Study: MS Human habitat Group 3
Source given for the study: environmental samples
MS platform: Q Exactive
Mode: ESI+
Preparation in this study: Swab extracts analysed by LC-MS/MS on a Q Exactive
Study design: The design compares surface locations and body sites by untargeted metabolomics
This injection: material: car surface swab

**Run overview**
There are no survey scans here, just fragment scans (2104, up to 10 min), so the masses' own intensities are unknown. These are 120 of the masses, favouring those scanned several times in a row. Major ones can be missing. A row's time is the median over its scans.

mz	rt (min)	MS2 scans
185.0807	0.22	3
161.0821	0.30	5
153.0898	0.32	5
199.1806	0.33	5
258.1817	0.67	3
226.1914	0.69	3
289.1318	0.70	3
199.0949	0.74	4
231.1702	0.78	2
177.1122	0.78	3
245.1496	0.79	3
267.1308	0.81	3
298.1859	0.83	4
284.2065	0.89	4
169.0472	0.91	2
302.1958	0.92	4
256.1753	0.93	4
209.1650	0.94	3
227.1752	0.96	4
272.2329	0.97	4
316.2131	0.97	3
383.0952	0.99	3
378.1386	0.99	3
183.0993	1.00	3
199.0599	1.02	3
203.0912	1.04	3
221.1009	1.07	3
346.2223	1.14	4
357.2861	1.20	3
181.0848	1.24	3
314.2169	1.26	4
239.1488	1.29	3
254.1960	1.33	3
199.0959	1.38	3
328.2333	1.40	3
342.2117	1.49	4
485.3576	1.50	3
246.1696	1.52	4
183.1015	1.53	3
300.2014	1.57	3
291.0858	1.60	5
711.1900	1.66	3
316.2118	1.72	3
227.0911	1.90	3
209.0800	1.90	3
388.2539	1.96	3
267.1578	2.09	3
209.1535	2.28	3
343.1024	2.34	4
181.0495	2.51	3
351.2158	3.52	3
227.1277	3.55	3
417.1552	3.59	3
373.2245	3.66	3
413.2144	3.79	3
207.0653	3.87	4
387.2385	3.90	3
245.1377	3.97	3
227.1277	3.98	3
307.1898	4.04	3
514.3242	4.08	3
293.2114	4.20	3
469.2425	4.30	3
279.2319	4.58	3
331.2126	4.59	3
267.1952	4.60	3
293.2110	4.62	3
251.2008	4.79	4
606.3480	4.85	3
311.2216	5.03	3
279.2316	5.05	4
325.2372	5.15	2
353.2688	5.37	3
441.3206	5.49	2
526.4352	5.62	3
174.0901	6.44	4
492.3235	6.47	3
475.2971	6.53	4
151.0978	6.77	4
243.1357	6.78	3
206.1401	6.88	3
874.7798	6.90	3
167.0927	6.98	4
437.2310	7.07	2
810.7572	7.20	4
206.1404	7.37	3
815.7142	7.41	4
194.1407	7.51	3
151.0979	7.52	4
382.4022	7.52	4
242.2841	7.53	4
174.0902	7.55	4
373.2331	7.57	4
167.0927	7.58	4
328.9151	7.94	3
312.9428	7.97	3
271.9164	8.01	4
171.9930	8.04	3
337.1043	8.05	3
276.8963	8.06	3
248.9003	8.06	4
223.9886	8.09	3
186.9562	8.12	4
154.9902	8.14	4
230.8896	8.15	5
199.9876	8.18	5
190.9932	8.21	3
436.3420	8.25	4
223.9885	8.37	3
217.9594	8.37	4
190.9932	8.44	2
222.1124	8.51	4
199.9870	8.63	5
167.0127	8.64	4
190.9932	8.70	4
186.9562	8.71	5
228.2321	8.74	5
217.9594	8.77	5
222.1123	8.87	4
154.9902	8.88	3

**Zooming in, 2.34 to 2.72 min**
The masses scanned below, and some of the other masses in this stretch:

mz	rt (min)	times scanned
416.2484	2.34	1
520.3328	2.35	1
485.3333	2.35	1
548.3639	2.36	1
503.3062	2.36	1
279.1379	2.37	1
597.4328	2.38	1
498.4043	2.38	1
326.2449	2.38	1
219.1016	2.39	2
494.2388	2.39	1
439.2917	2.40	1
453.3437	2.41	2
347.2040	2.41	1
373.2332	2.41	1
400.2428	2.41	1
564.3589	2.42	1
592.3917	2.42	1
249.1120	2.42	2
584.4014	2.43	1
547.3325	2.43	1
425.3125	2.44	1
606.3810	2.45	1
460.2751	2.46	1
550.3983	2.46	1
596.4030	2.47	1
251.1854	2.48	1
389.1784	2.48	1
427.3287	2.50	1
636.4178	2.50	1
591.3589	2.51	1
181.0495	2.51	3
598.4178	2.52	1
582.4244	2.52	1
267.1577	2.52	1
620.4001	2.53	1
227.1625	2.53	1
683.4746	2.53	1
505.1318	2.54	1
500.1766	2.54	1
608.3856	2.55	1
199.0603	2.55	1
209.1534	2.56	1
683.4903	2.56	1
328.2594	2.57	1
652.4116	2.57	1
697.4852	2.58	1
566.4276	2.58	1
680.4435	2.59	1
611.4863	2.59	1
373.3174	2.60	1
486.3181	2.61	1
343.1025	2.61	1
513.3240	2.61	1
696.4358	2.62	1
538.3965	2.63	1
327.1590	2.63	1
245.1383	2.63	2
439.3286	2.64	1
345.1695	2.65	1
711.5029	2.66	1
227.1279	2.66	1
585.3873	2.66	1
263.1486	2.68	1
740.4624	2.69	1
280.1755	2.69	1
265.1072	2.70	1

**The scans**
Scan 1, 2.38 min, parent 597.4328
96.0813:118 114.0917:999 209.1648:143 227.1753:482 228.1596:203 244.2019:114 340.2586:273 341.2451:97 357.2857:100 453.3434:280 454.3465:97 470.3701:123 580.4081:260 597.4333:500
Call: Ion C30H57N6O6+, likely [M+H]+ of C30H56N6O6; structure open. (p = 0.87).
Structure candidates for C30H56N6O6 [M+H]+, most likely first: 19% NC(=O)CCCCCNC(=O)CCCCCNC(=O)CCCCCNC(=O)CCCCCNC(=O)CCCCC(N)=O (in silico); 81% none of these
Peak assignments: 597.4333 C30H57N6O6+ precursor; 580.4081 C30H54N5O6+; 470.3701 C24H48N5O4+; 453.3434 C24H45N4O4+; 357.2857 C18H37N4O3+; 341.2451 C18H33N2O4+; 244.2019 C12H26N3O2+; 228.1596 C12H22NO3+; 227.1753 C12H23N2O2+; 209.1648 C12H21N2O+; 114.0917 C6H12NO+; 96.0813 C6H10N+

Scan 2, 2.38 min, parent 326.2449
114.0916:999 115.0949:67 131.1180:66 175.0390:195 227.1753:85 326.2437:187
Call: Candidate ion formulas, none certain: C17H32N3O3+ 0.60. If right, neutral C17H31N3O3, [M+H]+. If C17H32N3O3+: fragments: 227.1753 C12H23N2O2+, 175.0390 C10H7O3+, 131.1180 C6H15N2O+, 114.0916 C6H12NO+. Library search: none.

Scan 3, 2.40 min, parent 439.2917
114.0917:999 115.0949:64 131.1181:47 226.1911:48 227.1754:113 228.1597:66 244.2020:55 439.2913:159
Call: Ion formula probably C22H39N4O5+. (p = 0.58).
Peak assignments: 439.2913 C22H39N4O5+ precursor; 244.2020 C12H26N3O2+; 228.1597 C12H22NO3+; 227.1754 C12H23N2O2+; 226.1911 C12H24N3O+; 131.1181 C6H15N2O+; 114.0917 C6H12NO+

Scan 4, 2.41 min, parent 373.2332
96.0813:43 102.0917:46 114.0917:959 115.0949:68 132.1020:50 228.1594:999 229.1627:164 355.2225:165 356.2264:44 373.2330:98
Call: Ion C18H33N2O6+, likely [M+H]+ of C18H32N2O6; structure open. (p = 0.99).
Structure candidates for C18H32N2O6 [M+H]+, most likely first: 16% O=C(O)CCCCCNC(=O)CCCCCNC(=O)CCCCC(=O)O (in silico); 5% O=C(O)CCCCCNC(=O)CCCCC(=O)NCCCCCC(=O)O; 79% none of these
Peak assignments: 373.2330 C18H33N2O6+ precursor; 355.2225 C18H31N2O5+; 228.1594 C12H22NO3+; 132.1020 C6H14NO2+; 114.0917 C6H12NO+; 102.0917 C5H12NO+; 96.0813 C6H10N+

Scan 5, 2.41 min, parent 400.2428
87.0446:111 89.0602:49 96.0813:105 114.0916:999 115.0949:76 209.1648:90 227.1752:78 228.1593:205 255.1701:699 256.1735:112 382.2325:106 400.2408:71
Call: Mass differences fit H2O to 382.2325. Low-mass fragments fit 114.0916 C6H12NO+, 96.0813 C6H10N+, 87.0446 C4H7O2+. Candidate ion formulas, none certain: C19H34N3O6+ 0.25. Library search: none.

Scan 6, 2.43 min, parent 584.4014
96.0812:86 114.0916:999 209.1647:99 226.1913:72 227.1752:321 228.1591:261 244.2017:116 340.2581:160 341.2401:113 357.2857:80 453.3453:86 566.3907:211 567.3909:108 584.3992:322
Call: Ion C29H54N5O7+, likely [M+H]+ of C29H53N5O7; structure open. (p = 0.87).
Structure candidates for C29H53N5O7 [M+H]+, most likely first: 19% NC(=O)CCCCCNC(=O)CCCCCNC(=O)CCCCCNC(=O)CCCCCNC(=O)CCCC(=O)O (in silico); 81% none of these
Peak assignments: 584.3992 C29H54N5O7+ precursor; 566.3907 C29H52N5O6+; 453.3453 C24H45N4O4+; 357.2857 C18H37N4O3+; 341.2401 C13H33N4O6+; 244.2017 C12H26N3O2+; 228.1591 C12H22NO3+; 227.1752 C12H23N2O2+; 226.1913 C12H24N3O+; 209.1647 C12H21N2O+; 114.0916 C6H12NO+; 96.0812 C6H10N+

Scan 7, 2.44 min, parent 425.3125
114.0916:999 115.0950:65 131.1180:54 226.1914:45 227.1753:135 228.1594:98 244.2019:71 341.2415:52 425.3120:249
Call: Ion C22H41N4O4+, likely [M+H]+ of C22H40N4O4; structure open. (p = 0.74).
Structure candidates for C22H40N4O4 [M+H]+, most likely first: 8% O=C1CCCCCNC(=O)CCCCCNC(=O)CCCNC(=O)CCCCCN1 (in silico); 3% CC1CC(=O)NCCCCCC(=O)NCCCCCC(=O)NCCCCCC(=O)N1 (in silico); 89% none of these
Peak assignments: 425.3120 C22H41N4O4+ precursor; 244.2019 C12H26N3O2+; 228.1594 C12H22NO3+; 227.1753 C12H23N2O2+; 226.1914 C12H24N3O+; 131.1180 C6H15N2O+; 114.0916 C6H12NO+

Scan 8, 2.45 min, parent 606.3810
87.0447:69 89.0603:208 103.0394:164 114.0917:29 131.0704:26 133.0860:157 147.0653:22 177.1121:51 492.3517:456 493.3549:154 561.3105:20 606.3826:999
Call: Elutes with scan 6, and together they fit one molecule, C29H53N5O7, as [M+H]+ there and [M+Na]+ here. The ion is then C29H53N5NaO7+.
Peak assignments: 606.3826 C29H53N5NaO7+ precursor; 492.3517 C24H47N5NaO4+; 131.0704 C6H11O3+; 114.0917 C6H12NO+; 103.0394 C4H7O3+; 87.0447 C4H7O2+

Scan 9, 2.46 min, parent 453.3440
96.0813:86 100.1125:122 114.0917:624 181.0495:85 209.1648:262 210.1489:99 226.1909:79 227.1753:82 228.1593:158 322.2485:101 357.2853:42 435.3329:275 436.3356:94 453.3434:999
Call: Composition C24H45N4O4+; not identified further. (p = 0.99). Likely class: Lactams.
Peak assignments: 453.3434 C24H45N4O4+ precursor; 435.3329 C24H43N4O3+; 357.2853 C18H37N4O3+; 322.2485 C18H32N3O2+; 228.1593 C12H22NO3+; 227.1753 C12H23N2O2+; 226.1909 C12H24N3O+; 210.1489 C12H20NO2+; 209.1648 C12H21N2O+; 181.0495 C9H9O4+; 114.0917 C6H12NO+; 100.1125 C6H14N+; 96.0813 C6H10N+

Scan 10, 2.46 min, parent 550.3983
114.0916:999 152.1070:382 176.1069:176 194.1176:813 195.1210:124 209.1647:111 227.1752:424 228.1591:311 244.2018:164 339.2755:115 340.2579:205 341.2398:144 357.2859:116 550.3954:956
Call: Ion C29H52N5O5+, likely [M+H]+ of C29H51N5O5; structure open. (p = 0.81).
Peak assignments: 550.3954 C29H52N5O5+ precursor; 357.2859 C18H37N4O3+; 340.2579 C13H34N5O5+; 339.2755 C18H35N4O2+; 244.2018 C12H26N3O2+; 228.1591 C12H22NO3+; 227.1752 C12H23N2O2+; 209.1647 C12H21N2O+; 194.1176 C11H16NO2+; 176.1069 C11H14NO+; 152.1070 C9H14NO+; 114.0916 C6H12NO+

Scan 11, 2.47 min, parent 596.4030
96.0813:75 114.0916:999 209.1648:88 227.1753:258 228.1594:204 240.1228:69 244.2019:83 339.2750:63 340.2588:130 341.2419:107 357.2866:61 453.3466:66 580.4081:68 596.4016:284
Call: Low-mass fragments fit 114.0916 C6H12NO+, 96.0813 C6H10N+. Candidate ion formulas, none certain: C33H55N3NaO5+ 0.15. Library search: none.

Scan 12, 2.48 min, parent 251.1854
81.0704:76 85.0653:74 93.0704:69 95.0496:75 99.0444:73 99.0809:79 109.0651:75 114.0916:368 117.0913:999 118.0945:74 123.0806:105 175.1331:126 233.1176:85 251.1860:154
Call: Ion C12H27O5+, likely [M+H]+ of C12H26O5; structure open. (p = 0.92). Likely class: Organooxygen compounds. A better scan would help confirm this.
Structure candidates for C12H26O5 [M+H]+, most likely first: 26% CC(O)COCC(C)OC(C)COCC(C)O; 16% Tetrapropylene glycol, CC(O)COC(C)COC(C)COC(C)CO; 15% CC(O)COC(C)COCC(C)OCC(C)O; 8% 1-[2-[2-(2-hydroxypropoxy)propoxy]propoxy]propan-2-ol, CC(O)COCC(C)OCC(C)OCC(C)O; 8% 3-[3-[3-(3-hydroxypropoxy)propoxy]propoxy]propan-1-ol, OCCCOCCCOCCCOCCCO; 27% none of these
Peak assignments: 251.1860 C12H27O5+ precursor; 175.1331 C9H19O3+; 123.0806 C8H11O+; 117.0913 C6H13O2+; 109.0651 C7H9O+; 99.0809 C6H11O+; 99.0444 C5H7O2+; 95.0496 C6H7O+; 93.0704 C7H9+; 85.0653 C5H9O+; 81.0704 C6H9+

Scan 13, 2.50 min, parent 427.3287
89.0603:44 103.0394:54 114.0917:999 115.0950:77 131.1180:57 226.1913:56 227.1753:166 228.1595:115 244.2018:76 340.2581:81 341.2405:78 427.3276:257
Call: Ion C22H43N4O4+, likely [M+H]+ of C22H42N4O4; structure open. (p = 0.80).
Structure candidates for C22H42N4O4 [M+H]+, most likely first: 16% CCCC(=O)NCCCCCC(=O)NCCCCCC(=O)NCCCCCC(N)=O (in silico); 84% none of these
Peak assignments: 427.3276 C22H43N4O4+ precursor; 244.2018 C12H26N3O2+; 228.1595 C12H22NO3+; 227.1753 C12H23N2O2+; 226.1913 C12H24N3O+; 131.1180 C6H15N2O+; 114.0917 C6H12NO+; 103.0394 C4H7O3+

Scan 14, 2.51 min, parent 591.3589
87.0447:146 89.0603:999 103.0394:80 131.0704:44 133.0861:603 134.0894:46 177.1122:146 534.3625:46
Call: C26H54O14, seen as [M+H]+. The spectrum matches HO-PEG13-OH, OCCOCCOCCOCCOCCOCCOCCOCCOCCOCCOCCOCCOCCO (MSI level 2).
Peak assignments: 177.1122 C8H17O4+ (piece *CCOCCOCCOCCO); 131.0704 C6H11O3+; 89.0603 C4H9O2+ (piece *CCOCCO); 87.0447 C4H7O2+

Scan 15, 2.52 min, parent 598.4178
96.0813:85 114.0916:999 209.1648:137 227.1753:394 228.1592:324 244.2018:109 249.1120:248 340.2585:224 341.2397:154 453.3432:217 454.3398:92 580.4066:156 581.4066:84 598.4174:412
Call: Low-mass fragments fit 114.0916 C6H12NO+, 96.0813 C6H10N+. No formula scored well. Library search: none.

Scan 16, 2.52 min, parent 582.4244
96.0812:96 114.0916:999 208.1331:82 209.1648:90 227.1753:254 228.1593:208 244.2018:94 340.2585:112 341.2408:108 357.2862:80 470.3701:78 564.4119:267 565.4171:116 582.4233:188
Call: Ion C30H56N5O6+, likely [M+H]+ of C30H55N5O6; structure open. (p = 0.70).
Peak assignments: 582.4233 C30H56N5O6+ precursor; 564.4119 C30H54N5O5+; 470.3701 C24H48N5O4+; 357.2862 C18H37N4O3+; 341.2408 C13H33N4O6+; 244.2018 C12H26N3O2+; 228.1593 C12H22NO3+; 227.1753 C12H23N2O2+; 209.1648 C12H21N2O+; 208.1331 C12H18NO2+; 114.0916 C6H12NO+; 96.0812 C6H10N+

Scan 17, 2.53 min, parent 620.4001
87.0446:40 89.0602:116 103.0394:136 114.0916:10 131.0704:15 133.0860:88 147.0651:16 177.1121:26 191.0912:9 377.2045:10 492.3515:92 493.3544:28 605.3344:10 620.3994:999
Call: Low-mass fragments fit 114.0916 C6H12NO+, 103.0394 C4H7O3+, 89.0602 C4H9O2+, 87.0446 C4H7O2+. Often a marker: 89.0602 (polyethylene glycol unit); isomers are possible. No formula scored well. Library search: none.

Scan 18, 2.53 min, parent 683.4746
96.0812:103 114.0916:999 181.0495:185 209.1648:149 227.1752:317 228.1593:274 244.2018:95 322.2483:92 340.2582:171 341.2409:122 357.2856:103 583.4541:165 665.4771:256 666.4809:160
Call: Low-mass fragments fit 114.0916 C6H12NO+, 96.0812 C6H10N+. No formula scored well. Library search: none.

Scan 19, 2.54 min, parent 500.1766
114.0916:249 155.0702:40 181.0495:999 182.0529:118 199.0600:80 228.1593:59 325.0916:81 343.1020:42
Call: Composition C22H30NO12+; not identified further. (p = 0.99). Likely class: Tannins.
Peak assignments: 343.1020 C15H19O9+; 325.0916 C15H17O8+; 228.1593 C12H22NO3+; 199.0600 C9H11O5+; 181.0495 C9H9O4+; 155.0702 C8H11O3+

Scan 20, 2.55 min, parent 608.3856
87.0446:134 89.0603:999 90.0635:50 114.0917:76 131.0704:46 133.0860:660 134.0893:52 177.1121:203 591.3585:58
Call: Elutes with scan 14, and together they fit one molecule, C26H54O14, as [M+H]+ there and [M+NH4]+ here. So this ion is probably C26H58NO14+.
Peak assignments: 591.3585 C26H55O14+; 177.1121 C8H17O4+; 131.0704 C6H11O3+; 89.0603 C4H9O2+; 87.0446 C4H7O2+

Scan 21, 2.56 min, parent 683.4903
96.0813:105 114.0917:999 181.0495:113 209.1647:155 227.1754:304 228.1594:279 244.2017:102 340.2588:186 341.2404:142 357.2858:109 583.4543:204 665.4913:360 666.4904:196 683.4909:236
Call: Low-mass fragments fit 114.0917 C6H12NO+, 96.0813 C6H10N+. No formula scored well. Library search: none.

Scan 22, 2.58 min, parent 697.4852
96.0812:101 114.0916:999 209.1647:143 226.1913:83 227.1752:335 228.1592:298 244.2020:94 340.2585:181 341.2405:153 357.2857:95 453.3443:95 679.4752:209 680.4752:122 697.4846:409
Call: Ion C35H65N6O8+, likely [M+H]+ of C35H64N6O8; structure open. (p = 0.84).
Structure candidates for C35H64N6O8 [M+H]+, most likely first: 10% NC(=O)CCCCCNC(=O)CCCCCNC(=O)CCCCCNC(=O)CCCCCNC(=O)CCCCCNC(=O)CCCC(=O)O (in silico); 90% none of these
Peak assignments: 697.4846 C35H65N6O8+ precursor; 679.4752 C35H63N6O7+; 357.2857 C18H37N4O3+; 341.2405 C13H33N4O6+; 340.2585 C16H32N6O2+•; 244.2020 C12H26N3O2+; 228.1592 C12H22NO3+; 227.1752 C12H23N2O2+; 226.1913 C12H24N3O+; 209.1647 C12H21N2O+; 114.0916 C6H12NO+; 96.0812 C6H10N+

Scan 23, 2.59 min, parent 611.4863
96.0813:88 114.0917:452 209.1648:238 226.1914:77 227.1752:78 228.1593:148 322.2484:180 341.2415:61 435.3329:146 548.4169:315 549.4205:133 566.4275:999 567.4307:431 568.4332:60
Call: Low-mass fragments fit 114.0917 C6H12NO+, 96.0813 C6H10N+. No formula scored well. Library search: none.

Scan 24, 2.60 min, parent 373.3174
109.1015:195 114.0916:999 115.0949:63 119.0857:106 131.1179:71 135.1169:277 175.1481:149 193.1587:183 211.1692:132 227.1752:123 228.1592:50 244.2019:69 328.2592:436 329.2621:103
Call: Low-mass fragments fit 135.1169 C10H15+, 119.0857 C9H11+, 114.0916 C6H12NO+, 109.1015 C8H13+. Candidate ion formulas, none certain: C19H41N4O3+ 0.33. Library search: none.

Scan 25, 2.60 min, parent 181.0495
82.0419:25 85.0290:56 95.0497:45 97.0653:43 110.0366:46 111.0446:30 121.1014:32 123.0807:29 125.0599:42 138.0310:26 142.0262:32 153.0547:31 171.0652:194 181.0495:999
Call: Composition C9H9O4+; not identified further. May be an in-source fragment. (p = 1.00).
Peak assignments: 181.0495 C9H9O4+ precursor; 153.0547 C8H9O3+; 142.0262 C6H6O4+•; 138.0310 C7H6O3+•; 125.0599 C7H9O2+; 111.0446 C6H7O2+; 110.0366 C6H6O2+•; 97.0653 C6H9O+; 95.0497 C6H7O+; 85.0290 C4H5O2+

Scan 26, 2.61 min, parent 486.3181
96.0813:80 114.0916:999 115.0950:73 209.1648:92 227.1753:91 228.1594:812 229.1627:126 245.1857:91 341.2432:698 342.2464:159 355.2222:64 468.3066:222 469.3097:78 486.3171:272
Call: [M+H]+ of C24H43N3O7, probably O=C(O)CCCCCNC(=O)CCCCCNC(=O)CCCCCNC(=O)CCCCC(=O)O. (p = 0.70). Likely class: Carboxylic acids and derivatives.
Structure candidates for C24H43N3O7 [M+H]+, most likely first: 70% O=C(O)CCCCCNC(=O)CCCCCNC(=O)CCCCCNC(=O)CCCCC(=O)O; 30% none of these
Peak assignments: 486.3171 C24H44N3O7+ precursor; 468.3066 C24H42N3O6+; 355.2222 C18H31N2O5+ (piece *C(=O)CCCCCNC(=O)CCCCCNC(=O)CCCCC(=O)O); 341.2432 C18H33N2O4+ (piece *CCCCCC(=O)NCCCCCC(=O)NCCCCCC(=O)O); 245.1857 C12H25N2O3+ (piece *NCCCCCC(=O)NCCCCCC(=O)O); 228.1594 C12H22NO3+ (piece *CCCCCC(=O)NCCCCCC(=O)O); 227.1753 C12H23N2O2+; 209.1648 C12H21N2O+; 114.0916 C6H12NO+; 96.0813 C6H10N+

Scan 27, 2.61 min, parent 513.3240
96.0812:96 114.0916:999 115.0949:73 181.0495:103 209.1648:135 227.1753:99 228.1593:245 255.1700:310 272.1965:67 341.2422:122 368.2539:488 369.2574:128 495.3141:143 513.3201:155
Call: Mass differences fit H2O to 495.3141. Low-mass fragments fit 114.0916 C6H12NO+, 96.0812 C6H10N+. No formula scored well. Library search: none.

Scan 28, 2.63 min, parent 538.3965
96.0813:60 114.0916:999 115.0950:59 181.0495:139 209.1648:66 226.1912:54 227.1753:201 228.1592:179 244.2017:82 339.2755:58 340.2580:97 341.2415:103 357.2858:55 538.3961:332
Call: Low-mass fragments fit 114.0916 C6H12NO+, 96.0813 C6H10N+. No formula scored well. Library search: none.

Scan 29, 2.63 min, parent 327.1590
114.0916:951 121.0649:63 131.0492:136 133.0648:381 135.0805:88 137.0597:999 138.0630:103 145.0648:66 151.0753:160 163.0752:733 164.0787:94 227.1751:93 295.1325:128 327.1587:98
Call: Ion formula probably C20H23O4+. (p = 0.80).
Peak assignments: 327.1587 C20H23O4+ precursor; 295.1325 C19H19O3+; 163.0752 C10H11O2+; 151.0753 C9H11O2+; 145.0648 C10H9O+; 137.0597 C8H9O2+; 135.0805 C9H11O+; 133.0648 C9H9O+; 131.0492 C9H7O+; 121.0649 C8H9O+

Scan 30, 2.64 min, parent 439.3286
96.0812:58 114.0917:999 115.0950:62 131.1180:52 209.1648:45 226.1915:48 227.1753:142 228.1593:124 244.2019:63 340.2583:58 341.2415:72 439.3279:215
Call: Candidate ion formulas, none certain: C23H43N4O4+ 0.79. If right, neutral C23H42N4O4, [M+H]+. If C23H43N4O4+: fragments: 244.2019 C12H26N3O2+, 228.1593 C12H22NO3+, 227.1753 C12H23N2O2+, 226.1915 C12H24N3O+, 209.1648 C12H21N2O+, 131.1180 C6H15N2O+, 114.0917 C6H12NO+, 96.0812 C6H10N+. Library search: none.

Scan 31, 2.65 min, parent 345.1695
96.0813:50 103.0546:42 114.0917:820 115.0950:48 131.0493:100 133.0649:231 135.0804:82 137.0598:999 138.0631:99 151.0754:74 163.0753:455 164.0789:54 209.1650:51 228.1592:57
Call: Composition C20H25O5+; not identified further. (p = 0.93).
Structure candidates, most likely first: 24% Secoisolariciresinol, COc1cc(CC(CO)C(CO)Cc2ccc(O)c(OC)c2)ccc1O as [M+H-H2O]+; 21% 3,4-Divanillyltetrahydrofuran, COc1cc(CC2COCC2Cc2ccc(O)c(OC)c2)ccc1O as [M+H]+; 4% C=CCC1CC2(C(C)Cc3ccc(OC)c(O)c3)OCOC2=CC1=O as [M+H]+; 51% none of these
Peak assignments: 163.0753 C10H11O2+; 151.0754 C9H11O2+; 137.0598 C8H9O2+; 135.0804 C9H11O+; 133.0649 C9H9O+; 131.0493 C9H7O+; 103.0546 C8H7+

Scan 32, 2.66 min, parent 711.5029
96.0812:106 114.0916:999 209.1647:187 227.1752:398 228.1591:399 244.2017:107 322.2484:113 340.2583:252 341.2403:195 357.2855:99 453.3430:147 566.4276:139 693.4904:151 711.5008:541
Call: Ion formula probably C36H67N6O8+. (p = 0.60).
Structure candidates for C36H66N6O8 [M+H]+, most likely first: 10% NC(=O)CCCCCNC(=O)CCCCCNC(=O)CCCCCNC(=O)CCCCCNC(=O)CCCCCNC(=O)CCCCC(=O)O (in silico); 90% none of these
Peak assignments: 711.5008 C36H67N6O8+ precursor; 693.4904 C36H65N6O7+; 566.4276 C30H56N5O5+; 357.2855 C18H37N4O3+; 341.2403 C13H33N4O6+; 340.2583 C16H32N6O2+•; 244.2017 C12H26N3O2+; 228.1591 C12H22NO3+; 227.1752 C12H23N2O2+; 209.1647 C12H21N2O+; 114.0916 C6H12NO+; 96.0812 C6H10N+

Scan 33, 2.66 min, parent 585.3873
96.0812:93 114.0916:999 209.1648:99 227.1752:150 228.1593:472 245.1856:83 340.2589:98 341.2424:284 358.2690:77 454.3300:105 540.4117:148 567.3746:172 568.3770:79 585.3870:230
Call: Ion C29H53N4O8+, likely [M+H]+ of C29H52N4O8; structure open. (p = 0.85).
Peak assignments: 585.3870 C29H53N4O8+ precursor; 567.3746 C29H51N4O7+; 340.2589 C18H34N3O3+; 245.1856 C12H25N2O3+; 228.1593 C12H22NO3+; 227.1752 C12H23N2O2+; 209.1648 C12H21N2O+; 114.0916 C6H12NO+; 96.0812 C6H10N+

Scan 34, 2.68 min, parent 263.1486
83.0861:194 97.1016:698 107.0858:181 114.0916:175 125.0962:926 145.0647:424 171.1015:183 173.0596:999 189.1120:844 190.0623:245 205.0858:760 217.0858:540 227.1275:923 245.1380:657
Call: Composition C12H23O6+; not identified further. (p = 0.99).
Peak assignments: 245.1380 C12H21O5+; 227.1275 C12H19O4+; 189.1120 C9H17O4+; 171.1015 C9H15O3+; 145.0647 C10H9O+; 125.0962 C8H13O+; 107.0858 C8H11+; 97.1016 C7H13+; 83.0861 C6H11+

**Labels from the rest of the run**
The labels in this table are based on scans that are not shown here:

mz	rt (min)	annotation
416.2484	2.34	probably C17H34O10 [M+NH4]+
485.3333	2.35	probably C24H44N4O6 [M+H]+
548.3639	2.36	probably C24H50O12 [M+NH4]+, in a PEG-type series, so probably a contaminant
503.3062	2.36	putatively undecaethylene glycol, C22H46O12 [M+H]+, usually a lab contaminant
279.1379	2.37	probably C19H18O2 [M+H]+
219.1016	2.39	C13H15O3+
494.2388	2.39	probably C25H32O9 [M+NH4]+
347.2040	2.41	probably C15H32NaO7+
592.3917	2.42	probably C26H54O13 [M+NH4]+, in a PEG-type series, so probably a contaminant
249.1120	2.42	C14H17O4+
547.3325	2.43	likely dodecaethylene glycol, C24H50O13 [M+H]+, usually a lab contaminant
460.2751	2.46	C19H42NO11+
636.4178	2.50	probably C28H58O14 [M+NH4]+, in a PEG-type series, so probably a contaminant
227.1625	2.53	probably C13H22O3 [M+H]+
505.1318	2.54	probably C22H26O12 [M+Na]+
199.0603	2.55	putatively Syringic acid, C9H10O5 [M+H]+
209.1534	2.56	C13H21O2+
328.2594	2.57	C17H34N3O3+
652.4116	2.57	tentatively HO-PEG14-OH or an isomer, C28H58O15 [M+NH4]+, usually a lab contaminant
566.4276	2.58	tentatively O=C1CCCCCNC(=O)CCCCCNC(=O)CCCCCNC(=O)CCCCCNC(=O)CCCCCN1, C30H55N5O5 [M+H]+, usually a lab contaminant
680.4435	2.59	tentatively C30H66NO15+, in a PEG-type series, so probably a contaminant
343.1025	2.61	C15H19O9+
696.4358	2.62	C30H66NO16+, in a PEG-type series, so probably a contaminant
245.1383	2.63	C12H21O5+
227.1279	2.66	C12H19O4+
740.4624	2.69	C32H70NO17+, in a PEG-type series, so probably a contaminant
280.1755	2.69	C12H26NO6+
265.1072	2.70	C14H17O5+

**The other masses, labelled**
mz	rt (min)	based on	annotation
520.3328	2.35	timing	probably [M+NH4]+ of the molecule that gives 503.3062 (putatively undecaethylene glycol), usually a lab contaminant
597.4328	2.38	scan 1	probably C30H56N6O6 [M+H]+
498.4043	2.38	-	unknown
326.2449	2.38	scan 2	unknown
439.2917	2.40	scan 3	tentatively C22H39N4O5+
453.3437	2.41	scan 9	C24H45N4O4+
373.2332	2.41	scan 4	probably C18H32N2O6 [M+H]+
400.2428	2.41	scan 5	unknown
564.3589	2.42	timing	probably [M+NH4]+ of the molecule that gives 547.3325 (likely dodecaethylene glycol), usually a lab contaminant
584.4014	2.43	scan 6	probably C29H53N5O7 [M+H]+
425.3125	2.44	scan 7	probably C22H40N4O4 [M+H]+
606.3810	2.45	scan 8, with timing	probably [M+Na]+ of the molecule that gives 584.4014 (C29H53N5O7)
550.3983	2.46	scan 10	probably C29H51N5O5 [M+H]+
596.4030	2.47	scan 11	unknown
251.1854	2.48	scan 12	probably C12H26O5 [M+H]+
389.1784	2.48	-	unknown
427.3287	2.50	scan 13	probably C22H42N4O4 [M+H]+
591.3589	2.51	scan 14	putatively HO-PEG13-OH, C26H54O14 [M+H]+, usually a lab contaminant
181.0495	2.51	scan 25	C9H9O4+
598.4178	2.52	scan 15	unknown
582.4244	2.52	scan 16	probably C30H55N5O6 [M+H]+
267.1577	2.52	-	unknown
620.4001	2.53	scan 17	unknown
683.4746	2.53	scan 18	unknown
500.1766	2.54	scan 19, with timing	probably [M+NH4]+ of the molecule that gives 505.1318 (C22H26O12)
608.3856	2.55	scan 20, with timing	probably [M+NH4]+ of the molecule that gives 591.3589 (putatively HO-PEG13-OH), usually a lab contaminant
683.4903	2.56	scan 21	unknown
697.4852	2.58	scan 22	probably C35H64N6O8 [M+H]+
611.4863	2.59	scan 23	unknown
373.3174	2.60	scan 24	unknown
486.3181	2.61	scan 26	likely O=C(O)CCCCCNC(=O)CCCCCNC(=O)CCCCCNC(=O)CCCCC(=O)O, C24H43N3O7 [M+H]+, usually a lab contaminant
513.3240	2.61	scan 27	unknown
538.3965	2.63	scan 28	unknown
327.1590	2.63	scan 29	tentatively C20H23O4+
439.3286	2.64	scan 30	unknown
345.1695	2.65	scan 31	C20H25O5+
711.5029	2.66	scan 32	tentatively C36H67N6O8+
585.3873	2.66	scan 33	probably C29H52N4O8 [M+H]+
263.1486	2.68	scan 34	C12H23O6+

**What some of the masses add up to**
- At 2.36 min, 2 masses probably come from one molecule, putatively undecaethylene glycol (C22H46O12), usually a lab contaminant: 503.3062 [M+H]+ and 520.3328 [M+NH4]+.
- At 2.43 min, 2 masses probably come from one molecule, C29H53N5O7: 584.4014 [M+H]+ and 606.3810 [M+Na]+.
- At 2.43 min, 2 masses probably come from one molecule, likely dodecaethylene glycol (C24H50O13), usually a lab contaminant: 547.3325 [M+H]+ and 564.3589 [M+NH4]+.
- At 2.51 min, 2 masses probably come from one molecule, putatively HO-PEG13-OH (C26H54O14), usually a lab contaminant: 591.3589 [M+H]+ and 608.3856 [M+NH4]+.
- At 2.54 min, 2 masses probably come from one molecule, C22H26O12: 505.1318 [M+Na]+ and 500.1766 [M+NH4]+.